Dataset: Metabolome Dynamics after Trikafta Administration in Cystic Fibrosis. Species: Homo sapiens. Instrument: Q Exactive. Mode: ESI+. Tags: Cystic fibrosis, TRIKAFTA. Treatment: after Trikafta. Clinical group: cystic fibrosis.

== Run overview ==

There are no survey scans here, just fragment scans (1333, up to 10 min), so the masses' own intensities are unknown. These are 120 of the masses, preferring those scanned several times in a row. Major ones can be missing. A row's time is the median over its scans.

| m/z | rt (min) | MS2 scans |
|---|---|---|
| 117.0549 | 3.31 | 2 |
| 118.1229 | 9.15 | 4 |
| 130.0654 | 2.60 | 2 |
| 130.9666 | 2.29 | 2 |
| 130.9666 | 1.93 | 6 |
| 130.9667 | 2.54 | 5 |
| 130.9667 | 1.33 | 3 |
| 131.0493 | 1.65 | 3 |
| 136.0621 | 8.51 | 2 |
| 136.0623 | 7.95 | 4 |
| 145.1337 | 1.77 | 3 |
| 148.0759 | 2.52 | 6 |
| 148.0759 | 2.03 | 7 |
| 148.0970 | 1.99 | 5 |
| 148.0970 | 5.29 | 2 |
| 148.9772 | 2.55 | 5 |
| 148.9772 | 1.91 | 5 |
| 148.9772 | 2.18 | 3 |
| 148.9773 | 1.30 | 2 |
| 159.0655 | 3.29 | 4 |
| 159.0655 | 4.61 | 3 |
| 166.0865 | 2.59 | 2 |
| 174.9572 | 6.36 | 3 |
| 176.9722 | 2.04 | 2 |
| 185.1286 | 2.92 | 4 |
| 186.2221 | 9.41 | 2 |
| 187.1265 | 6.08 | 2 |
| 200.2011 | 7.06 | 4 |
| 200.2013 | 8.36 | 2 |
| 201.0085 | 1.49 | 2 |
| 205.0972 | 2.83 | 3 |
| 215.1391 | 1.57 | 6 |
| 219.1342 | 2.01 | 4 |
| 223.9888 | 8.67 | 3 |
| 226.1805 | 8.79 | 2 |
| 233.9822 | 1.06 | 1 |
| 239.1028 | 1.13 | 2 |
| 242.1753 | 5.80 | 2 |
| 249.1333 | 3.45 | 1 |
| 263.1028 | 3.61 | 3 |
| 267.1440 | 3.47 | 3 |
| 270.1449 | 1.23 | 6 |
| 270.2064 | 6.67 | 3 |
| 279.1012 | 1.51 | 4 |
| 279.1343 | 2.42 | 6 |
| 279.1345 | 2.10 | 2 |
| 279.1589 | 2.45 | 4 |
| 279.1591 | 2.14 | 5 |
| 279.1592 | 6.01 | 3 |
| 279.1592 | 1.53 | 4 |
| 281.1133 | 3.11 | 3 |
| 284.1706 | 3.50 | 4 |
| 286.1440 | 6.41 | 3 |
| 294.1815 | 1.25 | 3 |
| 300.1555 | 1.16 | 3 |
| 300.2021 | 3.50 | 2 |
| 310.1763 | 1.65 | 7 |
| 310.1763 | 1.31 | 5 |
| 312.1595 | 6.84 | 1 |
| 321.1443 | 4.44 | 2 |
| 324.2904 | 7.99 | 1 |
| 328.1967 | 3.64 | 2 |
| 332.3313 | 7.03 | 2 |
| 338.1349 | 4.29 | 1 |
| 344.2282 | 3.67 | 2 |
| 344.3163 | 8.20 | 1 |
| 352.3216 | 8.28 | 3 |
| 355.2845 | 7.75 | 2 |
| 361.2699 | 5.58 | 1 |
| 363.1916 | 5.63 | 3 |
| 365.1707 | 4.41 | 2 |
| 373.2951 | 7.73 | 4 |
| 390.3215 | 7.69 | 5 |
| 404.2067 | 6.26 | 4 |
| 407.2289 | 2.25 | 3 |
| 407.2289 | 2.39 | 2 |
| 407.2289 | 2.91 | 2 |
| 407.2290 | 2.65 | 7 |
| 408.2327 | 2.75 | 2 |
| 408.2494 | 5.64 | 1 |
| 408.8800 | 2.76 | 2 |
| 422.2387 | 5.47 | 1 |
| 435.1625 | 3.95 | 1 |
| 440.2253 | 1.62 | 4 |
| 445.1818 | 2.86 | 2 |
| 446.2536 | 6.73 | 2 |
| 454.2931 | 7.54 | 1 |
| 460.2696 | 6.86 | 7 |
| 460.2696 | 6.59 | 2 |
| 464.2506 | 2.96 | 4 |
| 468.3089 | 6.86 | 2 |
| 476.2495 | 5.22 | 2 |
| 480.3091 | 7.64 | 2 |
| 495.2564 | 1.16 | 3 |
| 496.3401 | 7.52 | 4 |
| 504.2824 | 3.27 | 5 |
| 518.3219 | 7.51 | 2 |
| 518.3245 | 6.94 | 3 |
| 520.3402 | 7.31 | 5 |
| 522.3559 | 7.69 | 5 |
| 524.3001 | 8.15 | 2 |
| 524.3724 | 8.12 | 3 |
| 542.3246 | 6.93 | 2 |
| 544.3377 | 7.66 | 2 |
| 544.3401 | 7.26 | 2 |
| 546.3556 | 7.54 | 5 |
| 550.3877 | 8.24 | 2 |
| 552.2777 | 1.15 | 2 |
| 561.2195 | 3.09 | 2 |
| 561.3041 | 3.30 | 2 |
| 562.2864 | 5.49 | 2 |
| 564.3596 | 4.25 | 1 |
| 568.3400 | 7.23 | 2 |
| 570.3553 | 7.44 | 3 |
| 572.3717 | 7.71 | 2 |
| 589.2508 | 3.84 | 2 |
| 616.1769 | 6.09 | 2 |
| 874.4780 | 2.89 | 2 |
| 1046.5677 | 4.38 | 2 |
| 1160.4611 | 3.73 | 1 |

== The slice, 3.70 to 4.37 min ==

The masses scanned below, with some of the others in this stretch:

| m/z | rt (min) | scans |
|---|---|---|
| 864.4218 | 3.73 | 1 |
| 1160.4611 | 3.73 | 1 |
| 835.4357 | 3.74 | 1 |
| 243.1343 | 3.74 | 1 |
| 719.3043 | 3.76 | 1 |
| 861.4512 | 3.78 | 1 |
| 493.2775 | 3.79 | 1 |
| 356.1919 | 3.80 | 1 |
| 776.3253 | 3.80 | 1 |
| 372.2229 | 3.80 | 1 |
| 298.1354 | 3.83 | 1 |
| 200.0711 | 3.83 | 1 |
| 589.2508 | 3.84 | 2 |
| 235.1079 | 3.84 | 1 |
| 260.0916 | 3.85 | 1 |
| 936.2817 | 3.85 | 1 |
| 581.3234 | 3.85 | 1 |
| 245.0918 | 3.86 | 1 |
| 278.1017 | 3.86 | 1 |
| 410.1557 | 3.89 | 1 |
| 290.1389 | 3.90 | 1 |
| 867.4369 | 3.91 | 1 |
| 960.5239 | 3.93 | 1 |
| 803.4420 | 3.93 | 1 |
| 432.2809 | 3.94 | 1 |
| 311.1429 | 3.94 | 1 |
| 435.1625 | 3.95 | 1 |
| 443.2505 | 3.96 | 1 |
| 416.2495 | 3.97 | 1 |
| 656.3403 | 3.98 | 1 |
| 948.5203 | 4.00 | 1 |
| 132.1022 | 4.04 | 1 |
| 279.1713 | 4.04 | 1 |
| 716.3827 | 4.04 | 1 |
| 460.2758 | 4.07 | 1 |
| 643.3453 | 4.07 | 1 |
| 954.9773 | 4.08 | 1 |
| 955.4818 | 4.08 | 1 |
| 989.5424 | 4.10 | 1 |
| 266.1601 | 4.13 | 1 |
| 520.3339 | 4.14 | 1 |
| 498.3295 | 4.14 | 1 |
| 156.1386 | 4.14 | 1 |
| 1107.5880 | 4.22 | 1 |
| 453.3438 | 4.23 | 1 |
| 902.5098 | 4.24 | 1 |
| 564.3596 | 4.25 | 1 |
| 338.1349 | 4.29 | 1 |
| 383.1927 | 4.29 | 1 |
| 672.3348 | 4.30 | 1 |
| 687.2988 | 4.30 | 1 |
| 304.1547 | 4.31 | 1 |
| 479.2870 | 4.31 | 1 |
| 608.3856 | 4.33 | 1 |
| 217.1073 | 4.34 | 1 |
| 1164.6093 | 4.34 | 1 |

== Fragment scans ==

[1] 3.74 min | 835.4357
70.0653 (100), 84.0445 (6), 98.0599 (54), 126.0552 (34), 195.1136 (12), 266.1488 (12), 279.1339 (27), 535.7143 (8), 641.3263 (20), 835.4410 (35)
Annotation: Fragments with one fitting formula: 126.0552 C6H8NO2+, 98.0599 C5H8NO+, 84.0445 C4H6NO+, 70.0653 C4H8N+. Commonly read as 70.0653 (proline immonium), though other structures fit. No formula scored well. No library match.

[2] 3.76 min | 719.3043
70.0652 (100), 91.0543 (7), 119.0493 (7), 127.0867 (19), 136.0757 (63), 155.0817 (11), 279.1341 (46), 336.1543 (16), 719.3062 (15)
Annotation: Composition C36H43N6O10+; not identified further. Class: Polypeptides.
Peak assignments:
  70.0652 C4H8N+
  91.0543 C7H7+
  119.0493 C8H7O+
  127.0867 C6H11N2O+
  136.0757 C8H10NO+
  155.0817 C7H11N2O2+
  279.1341 C14H19N2O4+
  719.3062 C36H43N6O10+ (precursor)

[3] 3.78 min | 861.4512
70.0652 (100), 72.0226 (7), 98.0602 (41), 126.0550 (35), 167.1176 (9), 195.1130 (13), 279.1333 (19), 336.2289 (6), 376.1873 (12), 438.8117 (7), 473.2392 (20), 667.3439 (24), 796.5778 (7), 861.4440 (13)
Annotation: C44H61N8O10+; most likely C44H60N8O10 as [M+H]+. No structure assigned.
Peak assignments:
  70.0652 C4H8N+
  98.0602 C5H8NO+
  126.0550 C6H8NO2+
  167.1176 C9H15N2O+
  195.1130 C10H15N2O2+
  279.1333 C14H19N2O4+
  336.2289 C18H30N3O3+
  667.3439 C34H47N6O8+ (loss of C10H14N2O2)
  861.4440 C44H61N8O10+ (precursor)
Structure candidates for C44H60N8O10 [M+H]+, most likely first:
  22% O=C(O)C(Cc1ccc(O)cc1)NC(=O)C1CCCN1C(=O)C1CCCN1C(=O)C1CCCN1C(=O)C1CCCN1C(=O)C1CCCN1C(=O)C1CCCN1C(=O)C1CCCN1 (in silico)
  78% none of these

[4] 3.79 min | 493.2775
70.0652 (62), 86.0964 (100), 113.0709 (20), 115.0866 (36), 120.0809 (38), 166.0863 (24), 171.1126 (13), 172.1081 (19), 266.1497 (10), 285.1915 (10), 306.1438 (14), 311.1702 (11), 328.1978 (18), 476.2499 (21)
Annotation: C23H37N6O6+; most likely C23H36N6O6 as [M+H]+. No structure assigned. Class: Polypeptides.
Peak assignments:
  70.0652 C4H8N+
  86.0964 C5H12N+
  113.0709 C5H9N2O+
  115.0866 C5H11N2O+
  120.0809 C8H10N+
  166.0863 C9H12NO2+
  171.1126 C8H15N2O2+
  172.1081 C7H14N3O2+
  266.1497 C13H20N3O3+
  285.1915 C13H25N4O3+
  328.1978 C14H26N5O4+ (loss of C9H11NO2)
  476.2499 C23H34N5O6+ (loss of NH3)
Structure candidates for C23H36N6O6 [M+H]+, most likely first:
  21% CCC(C)C(N)C(=O)NCC(=O)NC(CCCNC(N)=O)C(=O)NC(Cc1ccccc1)C(=O)O (in silico)
  79% none of these

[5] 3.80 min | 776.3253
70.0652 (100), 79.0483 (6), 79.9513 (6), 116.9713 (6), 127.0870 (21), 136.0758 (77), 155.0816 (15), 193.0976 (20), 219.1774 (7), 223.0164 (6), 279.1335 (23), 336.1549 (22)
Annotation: Composition C38H46N7O11+; not identified further. Class: Polypeptides.
Peak assignments:
  70.0652 C4H8N+
  127.0870 C6H11N2O+
  136.0758 C8H10NO+
  155.0816 C7H11N2O2+
  193.0976 C10H13N2O2+
  279.1335 C14H19N2O4+
  336.1549 C16H22N3O5+

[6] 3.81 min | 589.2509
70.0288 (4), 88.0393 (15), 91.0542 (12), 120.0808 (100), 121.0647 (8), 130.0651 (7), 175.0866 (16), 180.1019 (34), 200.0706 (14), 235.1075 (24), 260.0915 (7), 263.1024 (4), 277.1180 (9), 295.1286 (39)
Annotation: Composition C28H37N4O10+; not identified further.
Peak assignments:
  70.0288 C3H4NO+
  88.0393 C3H6NO2+
  91.0542 C7H7+
  120.0808 C8H10N+
  121.0647 C8H9O+
  130.0651 C9H8N+
  175.0866 C10H11N2O+
  180.1019 C10H14NO2+
  200.0706 C12H10NO2+
  235.1075 C12H15N2O3+
  260.0915 C14H14NO4+
  263.1024 C13H15N2O4+
  277.1180 C14H17N2O4+
  295.1286 C14H19N2O5+

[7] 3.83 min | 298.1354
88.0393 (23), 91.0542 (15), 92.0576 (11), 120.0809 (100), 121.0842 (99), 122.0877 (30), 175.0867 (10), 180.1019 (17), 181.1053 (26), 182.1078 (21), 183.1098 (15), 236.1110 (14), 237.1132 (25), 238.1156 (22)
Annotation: Fragments with one fitting formula: 120.0809 C8H10N+, 91.0542 C7H7+, 88.0393 C3H6NO2+. Commonly read as 120.0809 (phenylalanine immonium), 91.0542 (benzyl or tropylium), though other structures fit. No formula scored well. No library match.

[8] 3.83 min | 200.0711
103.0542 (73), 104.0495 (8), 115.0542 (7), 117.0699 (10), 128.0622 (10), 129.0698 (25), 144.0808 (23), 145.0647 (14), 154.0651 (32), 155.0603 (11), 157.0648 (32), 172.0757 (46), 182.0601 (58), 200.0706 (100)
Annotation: Composition C12H10NO2+; not identified further.
Peak assignments:
  103.0542 C8H7+ (loss of C4H3NO2)
  104.0495 C7H6N+ (loss of C5H4O2)
  115.0542 C9H7+ (loss of C3H3NO2)
  117.0699 C9H9+ (loss of C3HNO2)
  128.0622 C10H8+•
  129.0698 C10H9+ (loss of C2HNO2)
  144.0808 C10H10N+ (loss of C2O2)
  145.0647 C10H9O+ (loss of C2HNO)
  154.0651 C11H8N+ (loss of CH2O2)
  157.0648 C11H9O+ (loss of HNCO)
  172.0757 C11H10NO+ (loss of CO)
  182.0601 C12H8NO+ (loss of H2O)
  200.0706 C12H10NO2+ (precursor)

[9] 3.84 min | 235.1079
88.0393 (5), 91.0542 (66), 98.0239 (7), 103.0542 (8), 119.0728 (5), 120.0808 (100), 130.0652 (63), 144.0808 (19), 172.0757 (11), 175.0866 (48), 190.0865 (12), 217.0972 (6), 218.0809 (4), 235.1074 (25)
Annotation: Composition C12H15N2O3+; not identified further.
Peak assignments:
  88.0393 C3H6NO2+ (loss of C9H9NO)
  91.0542 C7H7+ (loss of C5H8N2O3)
  98.0239 C4H4NO2+ (loss of C8H11NO)
  103.0542 C8H7+ (loss of C4H8N2O3)
  120.0808 C8H10N+ (loss of C4H5NO3)
  130.0652 C9H8N+ (loss of C3H7NO3)
  144.0808 C10H10N+ (loss of C2H5NO3)
  172.0757 C11H10NO+ (loss of CH5NO2)
  175.0866 C10H11N2O+ (loss of C2H4O2)
  190.0865 C11H12NO2+ (loss of CH3NO)
  217.0972 C12H13N2O2+ (loss of H2O)
  218.0809 C12H12NO3+ (loss of NH3)
  235.1074 C12H15N2O3+ (precursor)

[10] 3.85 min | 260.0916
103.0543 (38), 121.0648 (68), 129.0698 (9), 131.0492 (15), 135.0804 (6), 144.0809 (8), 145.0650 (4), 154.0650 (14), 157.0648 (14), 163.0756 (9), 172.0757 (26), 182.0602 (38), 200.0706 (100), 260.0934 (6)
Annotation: Composition C14H14NO4+; not identified further. Class: Carboxylic acids and derivatives.
Peak assignments:
  103.0543 C8H7+ (loss of C6H7NO4)
  121.0648 C8H9O+ (loss of C6H5NO3)
  129.0698 C10H9+ (loss of C4H5NO4)
  131.0492 C9H7O+ (loss of C5H7NO3)
  135.0804 C9H11O+ (loss of C5H3NO3)
  144.0809 C10H10N+ (loss of C4H4O4)
  145.0650 C10H9O+ (loss of C4H5NO3)
  154.0650 C11H8N+ (loss of C3H6O4)
  157.0648 C11H9O+ (loss of C3H5NO3)
  163.0756 C10H11O2+ (loss of C4H3NO2)
  172.0757 C11H10NO+ (loss of C3H4O3)
  182.0602 C12H8NO+ (loss of C2H6O3)
  200.0706 C12H10NO2+ (loss of C2H4O2)
  260.0934 C14H14NO4+ (precursor)

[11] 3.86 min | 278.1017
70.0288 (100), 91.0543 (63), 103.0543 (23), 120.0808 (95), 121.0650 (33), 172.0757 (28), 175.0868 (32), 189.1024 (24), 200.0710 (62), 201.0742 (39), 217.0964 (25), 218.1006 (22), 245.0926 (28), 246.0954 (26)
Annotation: Tentative composition C14H16NO5+.
Peak assignments:
  70.0288 C3H4NO+
  91.0543 C7H7+ (loss of C7H9NO5)
  103.0543 C8H7+ (loss of C6H9NO5)
  120.0808 C8H10N+ (loss of C6H6O5)
  121.0650 C8H9O+ (loss of C6H7NO4)
  172.0757 C11H10NO+ (loss of C3H6O4)
  200.0710 C12H10NO2+ (loss of C2H6O3)

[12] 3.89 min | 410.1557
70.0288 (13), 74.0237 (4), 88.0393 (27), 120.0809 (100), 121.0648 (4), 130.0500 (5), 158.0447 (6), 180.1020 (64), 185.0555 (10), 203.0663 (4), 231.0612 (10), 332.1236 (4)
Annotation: C18H24N3O8+; most likely C18H23N3O8 as [M+H]+. No structure assigned.
Peak assignments:
  70.0288 C3H4NO+
  74.0237 C2H4NO2+
  88.0393 C3H6NO2+
  120.0809 C8H10N+
  121.0648 C8H9O+
  130.0500 C5H8NO3+
  158.0447 C6H8NO4+
  180.1020 C10H14NO2+
  185.0555 C7H9N2O4+
  203.0663 C7H11N2O5+
  231.0612 C8H11N2O6+ (loss of C10H13NO2)
  332.1236 C16H18N3O5+ (loss of C2H6O3)
Structure candidates for C18H23N3O8 [M+H]+, most likely first:
  23% COC(=O)C(Cc1ccccc1)NC(=O)C(CC(=O)O)NC(=O)C(N)CC(=O)O (in silico)
  77% none of these

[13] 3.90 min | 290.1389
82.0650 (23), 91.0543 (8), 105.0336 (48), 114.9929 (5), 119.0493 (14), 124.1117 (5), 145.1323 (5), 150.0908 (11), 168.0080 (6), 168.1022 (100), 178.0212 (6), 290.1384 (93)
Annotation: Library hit: Benzoylecgonine; C16H19NO4; [M+H]+; CN1C2CCC1C(C(=O)O)C(OC(=O)c1ccccc1)C2.
Peak assignments:
  82.0650 C5H8N+
  91.0543 C7H7+ (loss of C9H13NO4)
  105.0336 C7H5O+ benzoyl
  119.0493 C8H7O+ (loss of C8H13NO3)
  124.1117 C8H14N+ (loss of C8H6O4)
  150.0908 C9H12NO+ (loss of C7H8O3)
  168.1022 C9H14NO2+ (piece *C1CC2CCC(C1C(=O)O)N2C)
  290.1384 C16H20NO4+ (precursor)

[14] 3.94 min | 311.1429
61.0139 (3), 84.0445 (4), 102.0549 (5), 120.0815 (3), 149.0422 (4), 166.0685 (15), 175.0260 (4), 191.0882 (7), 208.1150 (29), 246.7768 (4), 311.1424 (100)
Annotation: Candidate ion formulas, none certain: C15H23N2O3S+ 0.55. If right, neutral C15H22N2O3S, [M+H]+. If C15H23N2O3S+: fragments: 208.1150 C12H18NS+, 191.0882 C12H15S+, 166.0685 C9H12NS+, 149.0422 C9H9S+, 120.0815 C8H10N+, 102.0549 C4H8NO2+, 84.0445 C4H6NO+. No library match.

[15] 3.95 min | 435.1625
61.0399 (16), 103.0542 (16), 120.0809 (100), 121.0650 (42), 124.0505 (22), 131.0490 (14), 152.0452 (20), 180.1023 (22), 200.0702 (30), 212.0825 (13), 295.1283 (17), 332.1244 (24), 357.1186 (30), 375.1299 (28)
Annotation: Fragments with one fitting formula: 152.0452 C6H6N3O2+, 124.0505 C5H6N3O+, 121.0650 C8H9O+, 120.0809 C8H10N+, 103.0542 C8H7+. Commonly read as 120.0809 (phenylalanine immonium), though other structures fit. Candidate ion formulas, none certain: C18H23N6O7+ 0.31. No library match.

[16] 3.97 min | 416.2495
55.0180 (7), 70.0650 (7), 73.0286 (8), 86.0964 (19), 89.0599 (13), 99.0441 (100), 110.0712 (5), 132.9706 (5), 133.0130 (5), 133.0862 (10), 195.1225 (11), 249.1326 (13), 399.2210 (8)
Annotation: C17H38NO10+; most likely C17H34O10 as [M+NH4]+. No structure assigned. Class: Carboxylic acids and derivatives.
Peak assignments:
  55.0180 C3H3O+
  73.0286 C3H5O2+
  89.0599 C4H9O2+
  99.0441 C5H7O2+
  133.0130 C4H5O5+
  133.0862 C6H13O3+
  195.1225 C8H19O5+
Structure candidates for C17H34O10 [M+NH4]+, most likely first:
  16% O=C(O)CCOCCOCCOCCOCCOCCOCCOCCO
  11% O=C(CCOCCOCCOCCO)OCCOCCOCCOCCO (in silico)
  6% O=C(CCOCCOCCOCCOCCO)OCCOCCOCCO (in silico)
  67% none of these

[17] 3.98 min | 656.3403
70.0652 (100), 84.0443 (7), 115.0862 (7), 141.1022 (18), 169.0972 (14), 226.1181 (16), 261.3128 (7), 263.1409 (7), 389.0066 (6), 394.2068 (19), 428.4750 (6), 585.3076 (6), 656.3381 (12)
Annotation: C32H46N7O8+; most likely C32H45N7O8 as [M+H]+. No structure assigned.
Peak assignments:
  70.0652 C4H8N+
  84.0443 C4H6NO+
  115.0862 C5H11N2O+
  141.1022 C7H13N2O+
  169.0972 C8H13N2O2+
  226.1181 C10H16N3O3+
  656.3381 C32H46N7O8+ (precursor)
Structure candidates for C32H45N7O8 [M+H]+, most likely first:
  22% CC(N)C(=O)N1CCCC1C(=O)N1CCCC1C(=O)NC(CCC(N)=O)C(=O)N1CCCC1C(=O)NC(Cc1ccccc1)C(=O)O (in silico)
  78% none of these

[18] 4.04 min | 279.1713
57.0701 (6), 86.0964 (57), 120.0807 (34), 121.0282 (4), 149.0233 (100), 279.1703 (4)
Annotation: C15H23N2O3+; most likely C15H22N2O3 as [M+H]+. No structure assigned. Class: Carboxylic acids and derivatives.
Peak assignments:
  57.0701 C4H9+
  86.0964 C5H12N+ (loss of C10H11NO3)
  120.0807 C8H10N+ (loss of C7H13NO3)
  121.0282 C7H5O2+ (loss of C8H18N2O)
  149.0233 C8H5O3+ (loss of C7H18N2)
  279.1703 C15H23N2O3+ (precursor)
Structure candidates for C15H22N2O3 [M+H]+, most likely first:
  17% H-Ile-Phe, CCC(C)C(N)C(=O)NC(Cc1ccccc1)C(=O)O
  6% H-Leu-Phe-OH, CC(C)CC(N)C(=O)NC(Cc1ccccc1)C(=O)O
  77% none of these

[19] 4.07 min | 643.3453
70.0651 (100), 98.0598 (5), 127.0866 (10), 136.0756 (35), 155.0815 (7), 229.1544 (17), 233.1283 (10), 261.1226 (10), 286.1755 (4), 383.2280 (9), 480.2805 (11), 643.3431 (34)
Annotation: C32H47N6O8+; most likely C32H46N6O8 as [M+H]+. No structure assigned.
Peak assignments:
  70.0651 C4H8N+
  98.0598 C5H8NO+
  127.0866 C6H11N2O+
  136.0756 C8H10NO+
  155.0815 C7H11N2O2+
  229.1544 C11H21N2O3+
  233.1283 C13H17N2O2+
  261.1226 C14H17N2O3+
  286.1755 C13H24N3O4+
  383.2280 C18H31N4O5+
  480.2805 C23H38N5O6+ (loss of C9H9NO2)
  643.3431 C32H47N6O8+ (precursor)
Structure candidates for C32H46N6O8 [M+H]+, most likely first:
  9% CCC(C)C(NC(=O)C1CCCN1C(=O)CNC(=O)C1CCCN1C(=O)C1CCCN1C(=O)C(N)Cc1ccc(O)cc1)C(=O)O (in silico)
  7% CC(C)CC(NC(=O)C1CCCN1C(=O)CNC(=O)C1CCCN1C(=O)C1CCCN1C(=O)C(N)Cc1ccc(O)cc1)C(=O)O (in silico)
  84% none of these

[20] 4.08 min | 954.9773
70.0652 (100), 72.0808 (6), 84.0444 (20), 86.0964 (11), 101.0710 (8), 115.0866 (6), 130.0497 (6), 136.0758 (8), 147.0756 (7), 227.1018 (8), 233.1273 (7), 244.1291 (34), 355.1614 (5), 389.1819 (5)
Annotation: Fragments with one fitting formula: 136.0758 C8H10NO+, 130.0497 C5H8NO3+, 115.0866 C5H11N2O+, 101.0710 C4H9N2O+, 86.0964 C5H12N+, 84.0444 C4H6NO+, 72.0808 C4H10N+, 70.0652 C4H8N+. Commonly read as 84.0444 (glutamate or glutamine fragment), 70.0652 (proline immonium), though other structures fit. No formula scored well. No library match.

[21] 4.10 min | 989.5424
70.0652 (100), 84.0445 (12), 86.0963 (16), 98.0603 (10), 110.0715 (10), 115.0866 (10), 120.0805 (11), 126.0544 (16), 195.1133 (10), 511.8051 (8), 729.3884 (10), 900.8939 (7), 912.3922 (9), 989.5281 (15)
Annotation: Fragments with one fitting formula: 120.0805 C8H10N+, 115.0866 C5H11N2O+, 110.0715 C5H8N3+, 98.0603 C5H8NO+, 86.0963 C5H12N+, 84.0445 C4H6NO+, 70.0652 C4H8N+. Commonly read as 86.0963 (leucine or isoleucine immonium), 70.0652 (proline immonium), though other structures fit. No formula scored well. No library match.

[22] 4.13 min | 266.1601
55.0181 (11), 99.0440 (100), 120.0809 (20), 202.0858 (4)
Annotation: Composition C11H24NO6+; not identified further.
Peak assignments:
  55.0181 C3H3O+
  99.0440 C5H7O2+

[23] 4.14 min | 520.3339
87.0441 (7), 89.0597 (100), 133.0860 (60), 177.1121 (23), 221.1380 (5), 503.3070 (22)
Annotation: [M+NH4]+ of undecaethylene glycol (C22H46O12); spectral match. OCCOCCOCCOCCOCCOCCOCCOCCOCCOCCOCCO.
Peak assignments:
  87.0441 C4H7O2+
  89.0597 C4H9O2+ (piece *CCOCCO)
  133.0860 C6H13O3+ (piece *CCOCCOCCO)
  177.1121 C8H17O4+ (piece *CCOCCOCCOCCO)
  221.1380 C10H21O5+ (piece *CCOCCOCCOCCOCCO)
  503.3070 C22H47O12+ (loss of NH3)

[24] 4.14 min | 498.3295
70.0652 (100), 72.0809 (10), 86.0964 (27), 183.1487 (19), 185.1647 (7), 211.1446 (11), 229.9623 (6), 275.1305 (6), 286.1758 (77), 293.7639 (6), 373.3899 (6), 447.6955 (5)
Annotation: C24H44N5O6+; most likely C24H43N5O6 as [M+H]+. No structure assigned. Class: Polypeptides.
Peak assignments:
  70.0652 C4H8N+
  72.0809 C4H10N+
  86.0964 C5H12N+
  183.1487 C10H19N2O+
  185.1647 C10H21N2O+
  211.1446 C11H19N2O2+
  286.1758 C13H24N3O4+
Structure candidates for C24H43N5O6 [M+H]+, most likely first:
  7% CC(C)CC(N)C(=O)NC(C(=O)N1CCCC1C(=O)NC(CC(C)C)C(=O)NCC(=O)O)C(C)C (in silico)
  3% CCC(C)C(N)C(=O)NC(C(=O)N1CCCC1C(=O)NC(CC(C)C)C(=O)NCC(=O)O)C(C)C (in silico)
  90% none of these

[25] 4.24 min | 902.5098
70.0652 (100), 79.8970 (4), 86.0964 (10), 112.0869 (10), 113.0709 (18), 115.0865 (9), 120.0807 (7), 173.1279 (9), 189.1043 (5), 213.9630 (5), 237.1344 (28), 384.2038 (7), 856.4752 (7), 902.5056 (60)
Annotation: C42H68N11O11+; most likely C42H67N11O11 as [M+H]+. No structure assigned. Class: Polypeptides.
Peak assignments:
  70.0652 C4H8N+
  86.0964 C5H12N+
  112.0869 C5H10N3+
  113.0709 C5H9N2O+
  115.0865 C5H11N2O+
  120.0807 C8H10N+
  173.1279 C8H17N2O2+
  237.1344 C11H17N4O2+
  384.2038 C20H26N5O3+
  902.5056 C42H68N11O11+ (precursor)

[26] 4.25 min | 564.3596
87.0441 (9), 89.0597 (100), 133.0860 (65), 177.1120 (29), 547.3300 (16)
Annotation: dodecaethylene glycol, C24H50O13, [M+NH4]+, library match (level 2). SMILES OCCOCCOCCOCCOCCOCCOCCOCCOCCOCCOCCOCCO. (Organic oxygen compounds > Organooxygen compounds).
Peak assignments:
  87.0441 C4H7O2+
  89.0597 C4H9O2+ (piece *CCOCCO)
  133.0860 C6H13O3+ (piece *CCOCCOCCO)
  177.1120 C8H17O4+ (piece *CCOCCOCCOCCO)

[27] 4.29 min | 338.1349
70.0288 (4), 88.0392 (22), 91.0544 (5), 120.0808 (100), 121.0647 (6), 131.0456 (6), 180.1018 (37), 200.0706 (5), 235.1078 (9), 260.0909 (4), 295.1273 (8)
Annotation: C15H20N3O6+; most likely C15H19N3O6 as [M+H]+. No structure assigned.
Peak assignments:
  70.0288 C3H4NO+
  88.0392 C3H6NO2+
  91.0544 C7H7+
  120.0808 C8H10N+
  121.0647 C8H9O+
  131.0456 C4H7N2O3+
  180.1018 C10H14NO2+ (loss of C5H6N2O4)
  200.0706 C12H10NO2+ (loss of C3H10N2O4)
  235.1078 C12H15N2O3+ (loss of C3H5NO3)
  260.0909 C14H14NO4+ (loss of CH6N2O2)
Structure candidates for C15H19N3O6 [M+H]+, most likely first:
  19% Asp-Phe-Gly, NC(CC(=O)O)C(=O)NC(Cc1ccccc1)C(=O)NCC(=O)O
  81% none of these

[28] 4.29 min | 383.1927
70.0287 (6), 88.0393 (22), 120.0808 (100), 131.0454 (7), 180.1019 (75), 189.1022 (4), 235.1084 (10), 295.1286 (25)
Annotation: Tentative composition C17H27N4O6+.
Peak assignments:
  70.0287 C3H4NO+
  88.0393 C3H6NO2+
  120.0808 C8H10N+
  131.0454 C4H7N2O3+
  180.1019 C10H14NO2+
  189.1022 C11H13N2O+ (loss of C6H14N2O5)
  235.1084 C12H15N2O3+ (loss of C5H12N2O3)
  295.1286 C14H19N2O5+ (loss of C3H8N2O)

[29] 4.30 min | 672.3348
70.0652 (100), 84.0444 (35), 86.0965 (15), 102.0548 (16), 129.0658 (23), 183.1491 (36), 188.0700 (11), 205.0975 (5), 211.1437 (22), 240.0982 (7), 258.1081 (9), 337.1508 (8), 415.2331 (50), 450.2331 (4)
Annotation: C32H46N7O9+; most likely C32H45N7O9 as [M+H]+. No structure assigned. Class: Polypeptides.
Peak assignments:
  70.0652 C4H8N+
  84.0444 C4H6NO+
  86.0965 C5H12N+
  102.0548 C4H8NO2+
  129.0658 C5H9N2O2+
  183.1491 C10H19N2O+
  188.0700 C11H10NO2+
  205.0975 C11H13N2O2+
  211.1437 C11H19N2O2+
  240.0982 C10H14N3O4+
  258.1081 C10H16N3O5+
  337.1508 C15H21N4O5+

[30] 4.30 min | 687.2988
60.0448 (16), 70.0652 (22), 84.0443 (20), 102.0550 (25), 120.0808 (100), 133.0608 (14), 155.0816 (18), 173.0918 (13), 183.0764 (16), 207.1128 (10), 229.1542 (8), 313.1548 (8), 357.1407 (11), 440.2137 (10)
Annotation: C32H43N6O11+; most likely C32H42N6O11 as [M+H]+. No structure assigned.
Peak assignments:
  60.0448 C2H6NO+
  70.0652 C4H8N+
  84.0443 C4H6NO+
  102.0550 C4H8NO2+
  120.0808 C8H10N+
  133.0608 C4H9N2O3+
  155.0816 C7H11N2O2+
  173.0918 C7H13N2O3+
  183.0764 C8H11N2O3+
  207.1128 C11H15N2O2+
  229.1542 C11H21N2O3+
  313.1548 C18H21N2O3+
  357.1407 C14H21N4O7+
Structure candidates for C32H42N6O11 [M+H]+, most likely first:
  12% CC(NC(=O)C(N)CCC(=O)O)C(=O)NC(CO)C(=O)NC(CO)C(=O)NC(Cc1ccccc1)C(=O)NC(Cc1ccccc1)C(=O)O (in silico)
  4% CC(O)C(=O)NC(CCC(N)=O)C(=O)NC(CO)C(=O)NC(CO)C(=O)NC(Cc1ccccc1)C(=O)NC(Cc1ccccc1)C(=O)O (in silico)
  84% none of these

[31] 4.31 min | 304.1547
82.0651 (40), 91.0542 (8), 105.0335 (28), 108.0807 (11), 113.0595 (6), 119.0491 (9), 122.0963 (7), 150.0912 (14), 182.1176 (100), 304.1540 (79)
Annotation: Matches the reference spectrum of Cocaine. Formula C17H21NO4, ion [M+H]+, structure COC(=O)C1C(OC(=O)c2ccccc2)CC2CCC1N2C.
Peak assignments:
  82.0651 C5H8N+
  91.0542 C7H7+
  105.0335 C7H5O+ benzoyl
  108.0807 C7H10N+ (loss of C10H12O4)
  119.0491 C8H7O+ (loss of C9H15NO3)
  122.0963 C8H12N+ (loss of C9H10O4)
  150.0912 C9H12NO+ (loss of C8H10O3)
  182.1176 C10H16NO2+ (piece *C1CC2CCC(C1C(=O)OC)N2C)
  304.1540 C17H22NO4+ (precursor)

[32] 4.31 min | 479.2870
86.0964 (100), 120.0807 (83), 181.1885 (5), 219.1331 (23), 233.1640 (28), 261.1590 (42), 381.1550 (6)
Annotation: C24H39N4O6+; most likely C24H38N4O6 as [M+H]+. No structure assigned. Class: Polypeptides.
Peak assignments:
  86.0964 C5H12N+
  120.0807 C8H10N+
  219.1331 C9H19N2O4+
  233.1640 C14H21N2O+
  261.1590 C15H21N2O2+

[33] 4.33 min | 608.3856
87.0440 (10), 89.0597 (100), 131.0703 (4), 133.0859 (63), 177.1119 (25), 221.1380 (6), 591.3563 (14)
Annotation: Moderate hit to HO-PEG13-OH, OCCOCCOCCOCCOCCOCCOCCOCCOCCOCCOCCOCCOCCO; C26H54O14 as [M+NH4]+. The formula is firmer than the structure.
Peak assignments:
  87.0440 C4H7O2+
  89.0597 C4H9O2+
  133.0859 C6H13O3+
  177.1119 C8H17O4+
  221.1380 C10H21O5+

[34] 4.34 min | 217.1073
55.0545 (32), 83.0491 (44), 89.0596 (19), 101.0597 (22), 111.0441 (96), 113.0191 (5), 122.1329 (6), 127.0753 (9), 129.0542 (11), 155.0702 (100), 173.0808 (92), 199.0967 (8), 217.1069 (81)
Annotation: [M+H]+ of C10H16O5; best candidate, uncertain: Lactone G (AA-DEG), O=C1CCCCC(=O)OCCOCCO1.
Peak assignments:
  55.0545 C4H7+ (loss of C6H10O5)
  83.0491 C5H7O+ (loss of C5H10O4)
  89.0596 C4H9O2+ (loss of C6H8O3)
  101.0597 C5H9O2+ (loss of C5H8O3)
  111.0441 C6H7O2+ (loss of C4H10O3)
  127.0753 C7H11O2+ (loss of C3H6O3)
  129.0542 C6H9O3+ (loss of C4H8O2)
  155.0702 C8H11O3+ (loss of C2H6O2)
  173.0808 C8H13O4+ (loss of C2H4O)
  199.0967 C10H15O4+ (loss of H2O)
  217.1069 C10H17O5+ (precursor)
Structure candidates for C10H16O5 [M+H]+, most likely first:
  61% Lactone G (AA-DEG), O=C1CCCCC(=O)OCCOCCO1
  39% none of these

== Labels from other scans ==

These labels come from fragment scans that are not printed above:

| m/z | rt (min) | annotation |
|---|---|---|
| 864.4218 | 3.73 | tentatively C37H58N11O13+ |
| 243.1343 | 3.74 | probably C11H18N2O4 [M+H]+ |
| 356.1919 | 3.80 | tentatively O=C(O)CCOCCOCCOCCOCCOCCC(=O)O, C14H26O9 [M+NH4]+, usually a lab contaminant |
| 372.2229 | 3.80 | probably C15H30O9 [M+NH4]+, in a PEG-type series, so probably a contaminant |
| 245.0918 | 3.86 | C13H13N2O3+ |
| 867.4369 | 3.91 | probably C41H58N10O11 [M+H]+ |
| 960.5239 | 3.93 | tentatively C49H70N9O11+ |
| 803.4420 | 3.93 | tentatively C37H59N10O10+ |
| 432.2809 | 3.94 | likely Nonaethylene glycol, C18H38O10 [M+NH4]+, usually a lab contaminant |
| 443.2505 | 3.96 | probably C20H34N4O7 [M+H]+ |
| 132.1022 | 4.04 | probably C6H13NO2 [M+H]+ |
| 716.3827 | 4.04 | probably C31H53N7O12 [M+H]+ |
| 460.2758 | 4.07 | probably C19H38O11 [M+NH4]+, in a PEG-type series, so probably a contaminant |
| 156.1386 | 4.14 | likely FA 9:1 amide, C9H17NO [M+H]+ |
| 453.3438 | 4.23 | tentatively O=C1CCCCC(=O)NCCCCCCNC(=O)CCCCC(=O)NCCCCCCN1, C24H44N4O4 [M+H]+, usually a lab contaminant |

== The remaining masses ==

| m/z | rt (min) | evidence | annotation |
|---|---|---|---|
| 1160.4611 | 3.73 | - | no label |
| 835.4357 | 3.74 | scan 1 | no label |
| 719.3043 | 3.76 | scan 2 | C36H43N6O10+ |
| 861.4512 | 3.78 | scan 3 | probably C44H60N8O10 [M+H]+ |
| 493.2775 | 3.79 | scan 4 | probably C23H36N6O6 [M+H]+ |
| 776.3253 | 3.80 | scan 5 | C38H46N7O11+ |
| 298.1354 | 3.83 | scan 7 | no label |
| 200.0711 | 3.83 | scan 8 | C12H10NO2+ |
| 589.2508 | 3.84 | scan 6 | C28H37N4O10+ |
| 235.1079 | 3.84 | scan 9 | C12H15N2O3+ |
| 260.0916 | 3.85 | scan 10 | C14H14NO4+ |
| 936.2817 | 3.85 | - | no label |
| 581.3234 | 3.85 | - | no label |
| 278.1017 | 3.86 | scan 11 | tentatively C14H16NO5+ |
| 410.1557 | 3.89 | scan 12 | probably C18H23N3O8 [M+H]+ |
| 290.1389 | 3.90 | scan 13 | putatively Benzoylecgonine, C16H19NO4 [M+H]+ |
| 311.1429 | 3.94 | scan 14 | no label |
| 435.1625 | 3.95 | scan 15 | no label |
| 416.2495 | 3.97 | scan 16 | probably C17H34O10 [M+NH4]+, in a PEG-type series, so probably a contaminant |
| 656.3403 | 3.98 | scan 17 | probably C32H45N7O8 [M+H]+ |
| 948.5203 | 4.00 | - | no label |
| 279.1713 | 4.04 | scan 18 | probably C15H22N2O3 [M+H]+ |
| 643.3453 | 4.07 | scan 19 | probably C32H46N6O8 [M+H]+ |
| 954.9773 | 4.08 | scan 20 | no label |
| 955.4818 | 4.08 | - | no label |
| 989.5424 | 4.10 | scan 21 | no label |
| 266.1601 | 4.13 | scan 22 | C11H24NO6+ |
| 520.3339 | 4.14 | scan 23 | putatively undecaethylene glycol, C22H46O12 [M+NH4]+, usually a lab contaminant |
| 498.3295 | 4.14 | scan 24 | probably C24H43N5O6 [M+H]+ |
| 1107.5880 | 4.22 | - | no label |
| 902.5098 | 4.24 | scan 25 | probably C42H67N11O11 [M+H]+ |
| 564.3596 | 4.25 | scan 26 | putatively dodecaethylene glycol, C24H50O13 [M+NH4]+, usually a lab contaminant |
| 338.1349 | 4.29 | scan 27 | probably C15H19N3O6 [M+H]+ |
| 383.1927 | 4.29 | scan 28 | tentatively C17H27N4O6+ |
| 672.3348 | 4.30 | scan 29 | probably C32H45N7O9 [M+H]+ |
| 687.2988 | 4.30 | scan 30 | probably C32H42N6O11 [M+H]+ |
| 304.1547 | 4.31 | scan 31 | putatively Cocaine, C17H21NO4 [M+H]+ |
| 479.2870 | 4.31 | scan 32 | probably C24H38N4O6 [M+H]+ |
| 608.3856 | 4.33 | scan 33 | tentatively HO-PEG13-OH or an isomer, C26H54O14 [M+NH4]+, usually a lab contaminant |
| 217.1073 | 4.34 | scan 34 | tentatively Lactone G (AA-DEG), C10H16O5 [M+H]+, usually a lab contaminant |
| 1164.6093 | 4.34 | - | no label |